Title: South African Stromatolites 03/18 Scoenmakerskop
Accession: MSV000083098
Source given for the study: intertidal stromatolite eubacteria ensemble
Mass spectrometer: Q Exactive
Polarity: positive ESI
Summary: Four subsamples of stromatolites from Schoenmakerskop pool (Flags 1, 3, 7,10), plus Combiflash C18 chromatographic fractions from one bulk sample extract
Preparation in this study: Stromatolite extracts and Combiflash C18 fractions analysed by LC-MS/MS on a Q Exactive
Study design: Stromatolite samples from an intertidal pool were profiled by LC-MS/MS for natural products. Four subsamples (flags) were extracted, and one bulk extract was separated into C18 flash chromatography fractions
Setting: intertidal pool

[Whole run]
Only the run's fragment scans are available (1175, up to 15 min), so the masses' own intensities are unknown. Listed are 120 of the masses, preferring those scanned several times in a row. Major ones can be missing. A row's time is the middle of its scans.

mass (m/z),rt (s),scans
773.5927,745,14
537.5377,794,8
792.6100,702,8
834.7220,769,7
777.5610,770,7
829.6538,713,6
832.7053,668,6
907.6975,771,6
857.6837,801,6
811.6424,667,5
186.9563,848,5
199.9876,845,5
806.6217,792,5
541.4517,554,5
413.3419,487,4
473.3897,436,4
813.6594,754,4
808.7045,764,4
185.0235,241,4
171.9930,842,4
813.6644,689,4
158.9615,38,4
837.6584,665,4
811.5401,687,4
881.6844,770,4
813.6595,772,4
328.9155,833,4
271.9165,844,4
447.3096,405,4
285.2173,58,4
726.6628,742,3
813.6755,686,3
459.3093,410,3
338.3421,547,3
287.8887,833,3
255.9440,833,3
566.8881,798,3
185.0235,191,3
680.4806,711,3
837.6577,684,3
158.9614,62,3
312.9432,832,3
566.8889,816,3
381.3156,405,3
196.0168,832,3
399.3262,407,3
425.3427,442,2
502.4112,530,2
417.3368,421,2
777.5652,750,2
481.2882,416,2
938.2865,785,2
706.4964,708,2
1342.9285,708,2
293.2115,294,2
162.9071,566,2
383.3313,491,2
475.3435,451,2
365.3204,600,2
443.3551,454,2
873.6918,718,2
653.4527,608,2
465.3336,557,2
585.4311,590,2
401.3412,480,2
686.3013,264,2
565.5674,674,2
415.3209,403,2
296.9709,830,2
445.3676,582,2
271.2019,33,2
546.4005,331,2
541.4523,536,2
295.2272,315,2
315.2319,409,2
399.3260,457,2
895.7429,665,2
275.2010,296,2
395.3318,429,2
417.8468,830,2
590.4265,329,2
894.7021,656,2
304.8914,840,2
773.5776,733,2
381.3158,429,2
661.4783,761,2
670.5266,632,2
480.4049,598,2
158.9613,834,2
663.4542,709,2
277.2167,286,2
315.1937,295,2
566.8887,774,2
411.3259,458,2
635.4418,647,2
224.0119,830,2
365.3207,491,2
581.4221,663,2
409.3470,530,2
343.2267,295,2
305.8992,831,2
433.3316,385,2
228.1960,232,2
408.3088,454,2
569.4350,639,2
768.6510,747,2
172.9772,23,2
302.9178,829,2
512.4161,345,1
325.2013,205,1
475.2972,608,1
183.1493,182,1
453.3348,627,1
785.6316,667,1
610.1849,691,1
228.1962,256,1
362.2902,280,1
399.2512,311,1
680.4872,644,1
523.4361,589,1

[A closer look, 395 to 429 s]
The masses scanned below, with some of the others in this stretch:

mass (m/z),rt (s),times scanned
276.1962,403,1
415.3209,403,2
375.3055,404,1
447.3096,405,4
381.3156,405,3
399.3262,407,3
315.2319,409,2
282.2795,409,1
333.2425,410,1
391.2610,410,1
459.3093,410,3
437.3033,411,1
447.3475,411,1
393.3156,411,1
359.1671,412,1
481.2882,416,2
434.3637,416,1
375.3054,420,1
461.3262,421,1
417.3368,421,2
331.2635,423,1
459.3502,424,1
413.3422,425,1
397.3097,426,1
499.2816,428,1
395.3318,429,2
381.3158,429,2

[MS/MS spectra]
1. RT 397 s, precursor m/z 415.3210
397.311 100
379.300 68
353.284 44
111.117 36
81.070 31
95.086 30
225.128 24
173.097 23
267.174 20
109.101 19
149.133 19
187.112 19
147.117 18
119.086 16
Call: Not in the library, but it fragments like 7-Oxocholesterol (CC(C)CCCC(C)C1CCC2C3C(=O)C=C4CC(O)CCC4(C)C3CCC12C) offset by +13.9793 = +O -H2. Formula C27H42O3, [M+H]+. The scaffold is a hypothesis.
Assigned peaks: m/z 397.311 C27H41O2+ loss of H2O; m/z 379.300 C27H39O+ loss of 2 H2O; m/z 225.128 C16H17O+; m/z 187.112 C13H15O+; m/z 173.097 C12H13O+; m/z 149.133 C11H17+; m/z 147.117 C11H15+; m/z 119.086 C9H11+; m/z 109.101 C8H13+; m/z 95.086 C7H11+; m/z 81.070 C6H9+

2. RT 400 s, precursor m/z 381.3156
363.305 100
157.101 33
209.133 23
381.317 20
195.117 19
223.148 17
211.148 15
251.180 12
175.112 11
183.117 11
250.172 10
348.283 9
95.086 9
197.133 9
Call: Composition C27H41O+; not identified further. Confidence 1.00.
Assigned peaks: m/z 381.317 C27H41O+ (precursor); m/z 363.305 C27H39+ loss of H2O; m/z 251.180 C19H23+; m/z 250.172 C19H22+•; m/z 223.148 C17H19+; m/z 211.148 C16H19+; m/z 209.133 C16H17+; m/z 197.133 C15H17+; m/z 195.117 C15H15+; m/z 183.117 C14H15+; m/z 175.112 C12H15O+; m/z 157.101 C12H13+; m/z 95.086 C7H11+

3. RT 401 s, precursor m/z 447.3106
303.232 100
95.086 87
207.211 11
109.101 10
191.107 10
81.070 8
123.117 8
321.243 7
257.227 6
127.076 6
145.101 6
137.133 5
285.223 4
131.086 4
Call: Composition C27H43O5+; not identified further. Confidence 0.96.
Assigned peaks: m/z 321.243 C20H33O3+; m/z 303.232 C20H31O2+; m/z 257.227 C19H29+; m/z 207.211 C15H27+; m/z 191.107 C12H15O2+; m/z 145.101 C11H13+; m/z 137.133 C10H17+; m/z 127.076 C7H11O2+; m/z 123.117 C9H15+; m/z 109.101 C8H13+; m/z 95.086 C7H11+; m/z 81.070 C6H9+

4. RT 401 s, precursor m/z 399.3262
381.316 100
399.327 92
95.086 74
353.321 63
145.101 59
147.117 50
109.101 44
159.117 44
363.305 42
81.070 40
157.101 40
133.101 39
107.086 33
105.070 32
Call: Composition C27H43O2+; not identified further. Confidence 1.00.
Assigned peaks: m/z 399.327 C27H43O2+ (precursor); m/z 381.316 C27H41O+ loss of H2O; m/z 363.305 C27H39+ loss of 2 H2O; m/z 353.321 C26H41+ loss of CH2O2; m/z 159.117 C12H15+; m/z 157.101 C12H13+; m/z 147.117 C11H15+; m/z 145.101 C11H13+; m/z 133.101 C10H13+; m/z 109.101 C8H13+; m/z 107.086 C8H11+; m/z 105.070 C8H9+; m/z 95.086 C7H11+; m/z 81.070 C6H9+

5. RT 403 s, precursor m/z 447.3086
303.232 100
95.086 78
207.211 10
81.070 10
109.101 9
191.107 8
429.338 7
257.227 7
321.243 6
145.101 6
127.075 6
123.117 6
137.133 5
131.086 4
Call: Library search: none. Tentative formulas, best first: C25H44NaO5+, score 0.08. Small ions: 145.101 C11H13+, 137.133 C10H17+, 127.075 C7H11O2+, 123.117 C9H15+, 109.101 C8H13+, 95.086 C7H11+, 81.070 C6H9+.

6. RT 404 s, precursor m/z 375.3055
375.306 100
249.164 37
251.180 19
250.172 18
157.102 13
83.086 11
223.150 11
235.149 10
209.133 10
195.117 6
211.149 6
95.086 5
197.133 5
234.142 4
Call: Ion formula probably C28H39+. This scan alone may not settle the call. Confidence 0.72.
Assigned peaks: m/z 375.306 C28H39+ (precursor); m/z 251.180 C19H23+; m/z 250.172 C19H22+•; m/z 249.164 C19H21+; m/z 235.149 C18H19+; m/z 211.149 C16H19+; m/z 209.133 C16H17+; m/z 197.133 C15H17+; m/z 195.117 C15H15+; m/z 157.102 C12H13+; m/z 95.086 C7H11+; m/z 83.086 C6H11+

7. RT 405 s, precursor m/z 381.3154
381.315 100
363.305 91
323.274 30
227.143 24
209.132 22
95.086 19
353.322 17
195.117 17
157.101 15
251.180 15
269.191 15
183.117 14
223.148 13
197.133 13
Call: Composition C27H41O+; not identified further. Confidence 0.96.
Assigned peaks: m/z 381.315 C27H41O+ (precursor); m/z 363.305 C27H39+ loss of H2O; m/z 323.274 C24H35+ loss of C3H6O; m/z 269.191 C19H25O+; m/z 251.180 C19H23+; m/z 227.143 C16H19O+; m/z 223.148 C17H19+; m/z 209.132 C16H17+; m/z 197.133 C15H17+; m/z 195.117 C15H15+; m/z 183.117 C14H15+; m/z 157.101 C12H13+; m/z 95.086 C7H11+

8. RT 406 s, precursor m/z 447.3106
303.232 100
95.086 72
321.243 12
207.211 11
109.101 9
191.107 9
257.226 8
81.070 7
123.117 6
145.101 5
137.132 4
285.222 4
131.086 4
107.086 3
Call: Composition C27H43O5+; not identified further. Confidence 0.96.
Assigned peaks: m/z 321.243 C20H33O3+; m/z 303.232 C20H31O2+; m/z 257.226 C19H29+; m/z 207.211 C15H27+; m/z 191.107 C12H15O2+; m/z 145.101 C11H13+; m/z 123.117 C9H15+; m/z 109.101 C8H13+; m/z 95.086 C7H11+; m/z 81.070 C6H9+

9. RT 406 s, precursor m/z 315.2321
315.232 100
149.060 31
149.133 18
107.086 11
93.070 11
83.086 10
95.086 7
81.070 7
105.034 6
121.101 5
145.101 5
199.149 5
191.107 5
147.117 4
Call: Composition C21H31O2+; not identified further. Confidence 0.99.
Assigned peaks: m/z 315.232 C21H31O2+ (precursor); m/z 199.149 C15H19+; m/z 191.107 C12H15O2+; m/z 149.133 C11H17+; m/z 149.060 C9H9O2+; m/z 147.117 C11H15+; m/z 145.101 C11H13+; m/z 121.101 C9H13+; m/z 107.086 C8H11+; m/z 105.034 C7H5O+; m/z 95.086 C7H11+; m/z 93.070 C7H9+; m/z 83.086 C6H11+; m/z 81.070 C6H9+

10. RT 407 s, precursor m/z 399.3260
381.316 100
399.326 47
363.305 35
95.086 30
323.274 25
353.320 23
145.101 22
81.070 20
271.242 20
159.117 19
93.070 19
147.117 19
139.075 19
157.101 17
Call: Composition C27H43O2+; not identified further. Confidence 0.99. Class: Steroids and steroid derivatives.
Assigned peaks: m/z 399.326 C27H43O2+ (precursor); m/z 381.316 C27H41O+ loss of H2O; m/z 363.305 C27H39+ loss of 2 H2O; m/z 353.320 C26H41+ loss of CH2O2; m/z 323.274 C24H35+ loss of C3H8O2; m/z 271.242 C20H31+; m/z 159.117 C12H15+; m/z 157.101 C12H13+; m/z 147.117 C11H15+; m/z 145.101 C11H13+; m/z 139.075 C8H11O2+; m/z 95.086 C7H11+; m/z 93.070 C7H9+; m/z 81.070 C6H9+

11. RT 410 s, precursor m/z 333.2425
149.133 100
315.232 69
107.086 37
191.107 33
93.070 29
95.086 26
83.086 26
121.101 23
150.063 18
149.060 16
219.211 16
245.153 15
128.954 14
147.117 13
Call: Composition C21H33O3+; not identified further. Confidence 1.00.
Assigned peaks: m/z 315.232 C21H31O2+ loss of H2O; m/z 245.153 C16H21O2+ loss of C5H12O; m/z 219.211 C16H27+; m/z 191.107 C12H15O2+; m/z 149.133 C11H17+; m/z 149.060 C9H9O2+; m/z 147.117 C11H15+; m/z 121.101 C9H13+; m/z 107.086 C8H11+; m/z 95.086 C7H11+; m/z 93.070 C7H9+; m/z 83.086 C6H11+

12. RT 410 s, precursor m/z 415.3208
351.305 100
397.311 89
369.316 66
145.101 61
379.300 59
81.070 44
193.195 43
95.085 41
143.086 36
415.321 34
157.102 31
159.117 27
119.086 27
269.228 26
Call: Composition C27H43O3+; not identified further. May be an in-source fragment. Confidence 0.99.
Assigned peaks: m/z 415.321 C27H43O3+ (precursor); m/z 397.311 C27H41O2+ loss of H2O; m/z 379.300 C27H39O+ loss of 2 H2O; m/z 369.316 C26H41O+ loss of CH2O2; m/z 351.305 C26H39+ loss of CH2O2 + H2O; m/z 193.195 C14H25+; m/z 159.117 C12H15+; m/z 157.102 C12H13+; m/z 145.101 C11H13+; m/z 143.086 C11H11+; m/z 119.086 C9H11+; m/z 95.085 C7H11+; m/z 81.070 C6H9+

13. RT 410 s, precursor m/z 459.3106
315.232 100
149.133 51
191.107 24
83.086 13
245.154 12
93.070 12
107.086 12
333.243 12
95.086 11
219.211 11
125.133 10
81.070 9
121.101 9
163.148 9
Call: [M+H]+ of C28H42O5; a weak lead is Chaxine B, CC(C)C(C)C=CC(C)C1CCC2C(=CC(=O)OC3(C)CCC(O)CC3=O)C(=O)CCC21C or something close to it. Confidence 0.50. Class: Prenol lipids.
Chance of each structure for C28H42O5 [M+H]+: Chaxine B, CC(C)C(C)C=CC(C)C1CCC2C(=CC(=O)OC3(C)CCC(O)CC3=O)C(=O)CCC21C, p=41%; CC(C)C(C)C=CC(C)C1CCC2C(=CC(=O)OC3CCC(C)(O)C(=O)C3)C(=O)CCC21C, p=16%; none of these, p=43%
Assigned peaks: m/z 333.243 C21H33O3+; m/z 315.232 C21H31O2+; m/z 245.154 C16H21O2+; m/z 219.211 C16H27+; m/z 191.107 C12H15O2+; m/z 163.148 C12H19+; m/z 149.133 C11H17+; m/z 125.133 C9H17+; m/z 121.101 C9H13+; m/z 107.086 C8H11+; m/z 95.086 C7H11+; m/z 93.070 C7H9+; m/z 83.086 C6H11+; m/z 81.070 C6H9+

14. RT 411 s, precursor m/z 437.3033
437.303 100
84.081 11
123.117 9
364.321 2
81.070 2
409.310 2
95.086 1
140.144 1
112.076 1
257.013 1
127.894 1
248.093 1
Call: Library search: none. No formula scored well. Small ions: 140.144 C9H18N+, 123.117 C9H15+, 112.076 C6H10NO+, 95.086 C7H11+, 84.081 C5H10N+, 81.070 C6H9+.

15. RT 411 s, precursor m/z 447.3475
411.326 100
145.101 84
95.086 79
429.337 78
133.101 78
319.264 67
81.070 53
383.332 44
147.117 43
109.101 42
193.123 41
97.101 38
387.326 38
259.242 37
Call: Composition C28H47O4+; not identified further. Confidence 1.00.
Assigned peaks: m/z 429.337 C28H45O3+ loss of H2O; m/z 411.326 C28H43O2+ loss of 2 H2O; m/z 387.326 C26H43O2+ loss of C2H4O2; m/z 383.332 C27H43O+ loss of CH2O2 + H2O; m/z 319.264 C21H35O2+; m/z 259.242 C19H31+; m/z 193.123 C12H17O2+; m/z 147.117 C11H15+; m/z 145.101 C11H13+; m/z 133.101 C10H13+; m/z 109.101 C8H13+; m/z 97.101 C7H13+; m/z 95.086 C7H11+; m/z 81.070 C6H9+

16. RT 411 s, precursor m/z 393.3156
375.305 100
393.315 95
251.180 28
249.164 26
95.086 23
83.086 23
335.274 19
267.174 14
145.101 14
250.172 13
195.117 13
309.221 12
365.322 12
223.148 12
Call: Composition C28H41O+; not identified further. Confidence 0.99.
Assigned peaks: m/z 393.315 C28H41O+ (precursor); m/z 375.305 C28H39+ loss of H2O; m/z 335.274 C25H35+ loss of C3H6O; m/z 309.221 C22H29O+ loss of C6H12; m/z 267.174 C19H23O+; m/z 251.180 C19H23+; m/z 250.172 C19H22+•; m/z 249.164 C19H21+; m/z 223.148 C17H19+; m/z 195.117 C15H15+; m/z 145.101 C11H13+; m/z 95.086 C7H11+; m/z 83.086 C6H11+

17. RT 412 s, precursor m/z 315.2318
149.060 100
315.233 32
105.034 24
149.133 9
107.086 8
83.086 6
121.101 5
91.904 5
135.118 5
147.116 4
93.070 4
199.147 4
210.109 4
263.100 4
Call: Composition C21H31O2+; not identified further. Confidence 0.99.
Assigned peaks: m/z 315.233 C21H31O2+ (precursor); m/z 149.133 C11H17+; m/z 149.060 C9H9O2+; m/z 147.116 C11H15+; m/z 135.118 C10H15+; m/z 121.101 C9H13+; m/z 107.086 C8H11+; m/z 105.034 C7H5O+; m/z 93.070 C7H9+; m/z 83.086 C6H11+

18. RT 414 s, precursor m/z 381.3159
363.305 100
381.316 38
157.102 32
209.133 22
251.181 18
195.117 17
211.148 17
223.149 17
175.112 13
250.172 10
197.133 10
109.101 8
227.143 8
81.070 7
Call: Composition C27H41O+; not identified further. Confidence 1.00. Class: Steroids and steroid derivatives.
Assigned peaks: m/z 381.316 C27H41O+ (precursor); m/z 363.305 C27H39+ loss of H2O; m/z 251.181 C19H23+; m/z 250.172 C19H22+•; m/z 227.143 C16H19O+; m/z 223.149 C17H19+; m/z 211.148 C16H19+; m/z 209.133 C16H17+; m/z 197.133 C15H17+; m/z 195.117 C15H15+; m/z 175.112 C12H15O+; m/z 157.102 C12H13+; m/z 109.101 C8H13+; m/z 81.070 C6H9+

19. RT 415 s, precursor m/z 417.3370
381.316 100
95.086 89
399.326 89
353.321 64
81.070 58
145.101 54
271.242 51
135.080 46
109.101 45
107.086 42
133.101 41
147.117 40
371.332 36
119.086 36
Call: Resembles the [M+H-H2O]+ spectrum of Deoxycholic acid (CC(CCC(=O)O)C1CCC2C3CCC4CC(O)CCC4(C)C3CC(O)C12C, m/z 375.2894); the precursor differs by +C3H6. Ion formula C27H45O3+. The link is tentative.
Assigned peaks: m/z 399.326 C27H43O2+ loss of H2O; m/z 381.316 C27H41O+ loss of 2 H2O; m/z 353.321 C26H41+ loss of CH2O2 + H2O; m/z 147.117 C11H15+; m/z 145.101 C11H13+; m/z 133.101 C10H13+; m/z 119.086 C9H11+; m/z 109.101 C8H13+; m/z 107.086 C8H11+; m/z 95.086 C7H11+; m/z 81.070 C6H9+

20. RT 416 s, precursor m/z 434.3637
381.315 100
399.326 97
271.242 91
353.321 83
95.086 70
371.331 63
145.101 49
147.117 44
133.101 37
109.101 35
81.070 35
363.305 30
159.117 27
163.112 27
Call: Likely formula C27H44O3 ([M+NH4]+, ion C27H48NO3+). Confidence 0.82.
Chance of each structure for C27H44O3 [M+NH4]+: CC(C)CCCC(C)C1CCC2C3CC(=O)C45OC4C(O)CCC5(C)C3CCC12C, p=9%; Calcitriol, C=C1C(=CC=C2CCCC3(C)C2CCC3C(C)CCCC(C)(C)O)CC(O)CC1O, p=6%; CC(C)CCCC(C)C1CCC2C3C4OC4C45OC4C(O)CCC5(C)C3CCC12C, p=6%; none of these, p=79%
Assigned peaks: m/z 399.326 C27H43O2+ loss of H2O + NH3; m/z 381.315 C27H41O+ loss of 2 H2O + NH3; m/z 371.331 C26H43O+ loss of CH5NO2; m/z 363.305 C27H39+; m/z 353.321 C26H41+; m/z 271.242 C20H31+; m/z 163.112 C11H15O+; m/z 159.117 C12H15+; m/z 147.117 C11H15+; m/z 145.101 C11H13+; m/z 133.101 C10H13+; m/z 109.101 C8H13+; m/z 95.086 C7H11+; m/z 81.070 C6H9+

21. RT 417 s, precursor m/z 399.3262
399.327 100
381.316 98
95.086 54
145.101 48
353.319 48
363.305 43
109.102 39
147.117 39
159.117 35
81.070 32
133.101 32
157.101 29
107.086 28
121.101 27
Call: Composition C27H43O2+; not identified further. Confidence 0.99.
Assigned peaks: m/z 399.327 C27H43O2+ (precursor); m/z 381.316 C27H41O+ loss of H2O; m/z 363.305 C27H39+ loss of 2 H2O; m/z 353.319 C26H41+ loss of CH2O2; m/z 159.117 C12H15+; m/z 157.101 C12H13+; m/z 147.117 C11H15+; m/z 145.101 C11H13+; m/z 133.101 C10H13+; m/z 121.101 C9H13+; m/z 109.102 C8H13+; m/z 107.086 C8H11+; m/z 95.086 C7H11+; m/z 81.070 C6H9+

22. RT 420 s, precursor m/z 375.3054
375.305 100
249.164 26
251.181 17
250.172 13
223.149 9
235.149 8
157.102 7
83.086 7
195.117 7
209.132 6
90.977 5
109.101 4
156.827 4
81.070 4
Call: Composition C28H39+; not identified further. Confidence 0.95.
Assigned peaks: m/z 375.305 C28H39+ (precursor); m/z 251.181 C19H23+; m/z 250.172 C19H22+•; m/z 249.164 C19H21+; m/z 235.149 C18H19+; m/z 223.149 C17H19+; m/z 209.132 C16H17+; m/z 195.117 C15H15+; m/z 157.102 C12H13+; m/z 109.101 C8H13+; m/z 83.086 C6H11+; m/z 81.070 C6H9+

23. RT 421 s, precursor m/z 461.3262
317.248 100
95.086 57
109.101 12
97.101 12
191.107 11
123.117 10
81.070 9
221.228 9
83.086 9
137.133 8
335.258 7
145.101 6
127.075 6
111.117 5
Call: Likely formula C28H44O5 ([M+H]+, ion C28H45O5+). Confidence 0.80.
Chance of each structure for C28H44O5 [M+H]+: Chaxine D, CC(C)C(C)CCC(C)C1CCC2C(=CC(=O)OC3(C)CCC(O)CC3=O)C(=O)CCC21C, p=37%; none of these, p=63%
Assigned peaks: m/z 335.258 C21H35O3+; m/z 317.248 C21H33O2+; m/z 191.107 C12H15O2+; m/z 145.101 C11H13+; m/z 137.133 C10H17+; m/z 127.075 C7H11O2+; m/z 123.117 C9H15+; m/z 111.117 C8H15+; m/z 109.101 C8H13+; m/z 97.101 C7H13+; m/z 95.086 C7H11+; m/z 83.086 C6H11+; m/z 81.070 C6H9+

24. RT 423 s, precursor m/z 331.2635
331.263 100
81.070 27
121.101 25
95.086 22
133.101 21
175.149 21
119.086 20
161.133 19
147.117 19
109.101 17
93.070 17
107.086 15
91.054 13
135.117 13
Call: Tentatively the lipid FA 22:4;O (C22H36O3, [M+H-H2O]+). Confidence 0.84.
Assigned peaks: m/z 331.263 C22H35O2+ (precursor); m/z 175.149 C13H19+; m/z 161.133 C12H17+; m/z 147.117 C11H15+; m/z 135.117 C10H15+; m/z 133.101 C10H13+; m/z 121.101 C9H13+; m/z 119.086 C9H11+; m/z 109.101 C8H13+; m/z 107.086 C8H11+; m/z 95.086 C7H11+; m/z 93.070 C7H9+; m/z 91.054 C7H7+; m/z 81.070 C6H9+

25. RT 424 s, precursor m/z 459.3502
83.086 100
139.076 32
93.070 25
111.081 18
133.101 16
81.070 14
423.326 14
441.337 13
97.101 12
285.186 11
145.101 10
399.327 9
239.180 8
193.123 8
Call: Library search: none. Tentative formulas, best first: C26H51O4S+, score 0.24. Small ions: 145.101 C11H13+, 139.076 C8H11O2+, 133.101 C10H13+, 111.081 C7H11O+, 97.101 C7H13+, 93.070 C7H9+, 83.086 C6H11+, 81.070 C6H9+.

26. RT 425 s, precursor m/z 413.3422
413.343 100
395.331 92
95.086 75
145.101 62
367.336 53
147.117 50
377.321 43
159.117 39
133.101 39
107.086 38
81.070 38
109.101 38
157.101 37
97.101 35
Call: Composition C28H45O2+; not identified further. Confidence 1.00.
Chance of each structure for C28H44O2 [M+H]+: 1alpha-hydroxyvitamin D2, C=C1C(=CC=C2CCCC3(C)C2CCC3C(C)C=CC(C)C(C)C)CC(O)CC1O, p=6%; 3beta-hydroxyergosta-8,24(28)-dien-7-one, C=C(CCC(C)C1CCC2C3=C(CCC21C)C1(C)CCC(O)CC1CC3=O)C(C)C, p=5%; none of these, p=89%
Assigned peaks: m/z 413.343 C28H45O2+ (precursor); m/z 395.331 C28H43O+ loss of H2O; m/z 377.321 C28H41+ loss of 2 H2O; m/z 367.336 C27H43+ loss of CH2O2; m/z 159.117 C12H15+; m/z 157.101 C12H13+; m/z 147.117 C11H15+; m/z 145.101 C11H13+; m/z 133.101 C10H13+; m/z 109.101 C8H13+; m/z 107.086 C8H11+; m/z 97.101 C7H13+; m/z 95.086 C7H11+; m/z 81.070 C6H9+

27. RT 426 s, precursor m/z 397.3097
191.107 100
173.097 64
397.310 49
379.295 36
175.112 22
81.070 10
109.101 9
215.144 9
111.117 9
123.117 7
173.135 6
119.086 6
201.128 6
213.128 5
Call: Likely formula C27H40O2 ([M+H]+, ion C27H41O2+). Confidence 0.84. Class: Steroids and steroid derivatives.
Chance of each structure for C27H40O2 [M+H]+: CC(C)=CCCC(C)C1CCC2C3=C(CCC21C)C1(C)CCC(O)CC1=CC3=O (in silico), p=13%; none of these, p=87%
Assigned peaks: m/z 397.310 C27H41O2+ (precursor); m/z 215.144 C15H19O+; m/z 213.128 C15H17O+; m/z 201.128 C14H17O+; m/z 191.107 C12H15O2+; m/z 175.112 C12H15O+; m/z 173.097 C12H13O+; m/z 123.117 C9H15+; m/z 119.086 C9H11+; m/z 111.117 C8H15+; m/z 109.101 C8H13+; m/z 81.070 C6H9+

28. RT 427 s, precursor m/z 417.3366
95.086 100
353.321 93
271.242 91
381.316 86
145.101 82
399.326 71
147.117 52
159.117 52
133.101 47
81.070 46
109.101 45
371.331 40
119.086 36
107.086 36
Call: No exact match. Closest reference: Deoxycholic acid, CC(CCC(=O)O)C1CCC2C3CCC4CC(O)CCC4(C)C3CC(O)C12C ([M+H-H2O]+ 375.2894), shifted by +42.0470 (+C3H6). That gives C27H45O3+. The scaffold is a hypothesis.
Assigned peaks: m/z 399.326 C27H43O2+ loss of H2O; m/z 381.316 C27H41O+ loss of 2 H2O; m/z 353.321 C26H41+ loss of CH2O2 + H2O; m/z 159.117 C12H15+; m/z 147.117 C11H15+; m/z 145.101 C11H13+; m/z 133.101 C10H13+; m/z 119.086 C9H11+; m/z 109.101 C8H13+; m/z 107.086 C8H11+; m/z 95.086 C7H11+; m/z 81.070 C6H9+

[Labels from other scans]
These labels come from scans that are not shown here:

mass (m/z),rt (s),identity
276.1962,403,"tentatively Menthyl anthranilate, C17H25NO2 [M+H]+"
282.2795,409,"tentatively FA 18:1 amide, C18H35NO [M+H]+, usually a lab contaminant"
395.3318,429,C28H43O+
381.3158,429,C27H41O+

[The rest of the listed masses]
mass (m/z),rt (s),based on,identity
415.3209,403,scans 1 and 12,probably C27H42O3 [M+H]+
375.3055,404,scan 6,tentatively C28H39+
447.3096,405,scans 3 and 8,C27H43O5+
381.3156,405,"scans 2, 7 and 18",C27H41O+
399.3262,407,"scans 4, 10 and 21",C27H43O2+
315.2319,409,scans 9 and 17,C21H31O2+
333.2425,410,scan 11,C21H33O3+
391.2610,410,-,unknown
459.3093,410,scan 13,"tentatively Chaxine B or an isomer, C28H42O5 [M+H]+"
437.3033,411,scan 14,unknown
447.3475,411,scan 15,C28H47O4+
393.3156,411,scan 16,C28H41O+
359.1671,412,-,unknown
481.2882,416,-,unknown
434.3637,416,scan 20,probably C27H44O3 [M+NH4]+
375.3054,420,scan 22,C28H39+
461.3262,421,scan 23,probably C28H44O5 [M+H]+
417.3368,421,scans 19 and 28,C27H45O3+
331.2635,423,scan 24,"tentatively FA 22:4;O, C22H36O3 [M+H-H2O]+"
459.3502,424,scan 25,unknown
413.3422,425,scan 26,C28H45O2+
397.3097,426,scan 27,probably C27H40O2 [M+H]+
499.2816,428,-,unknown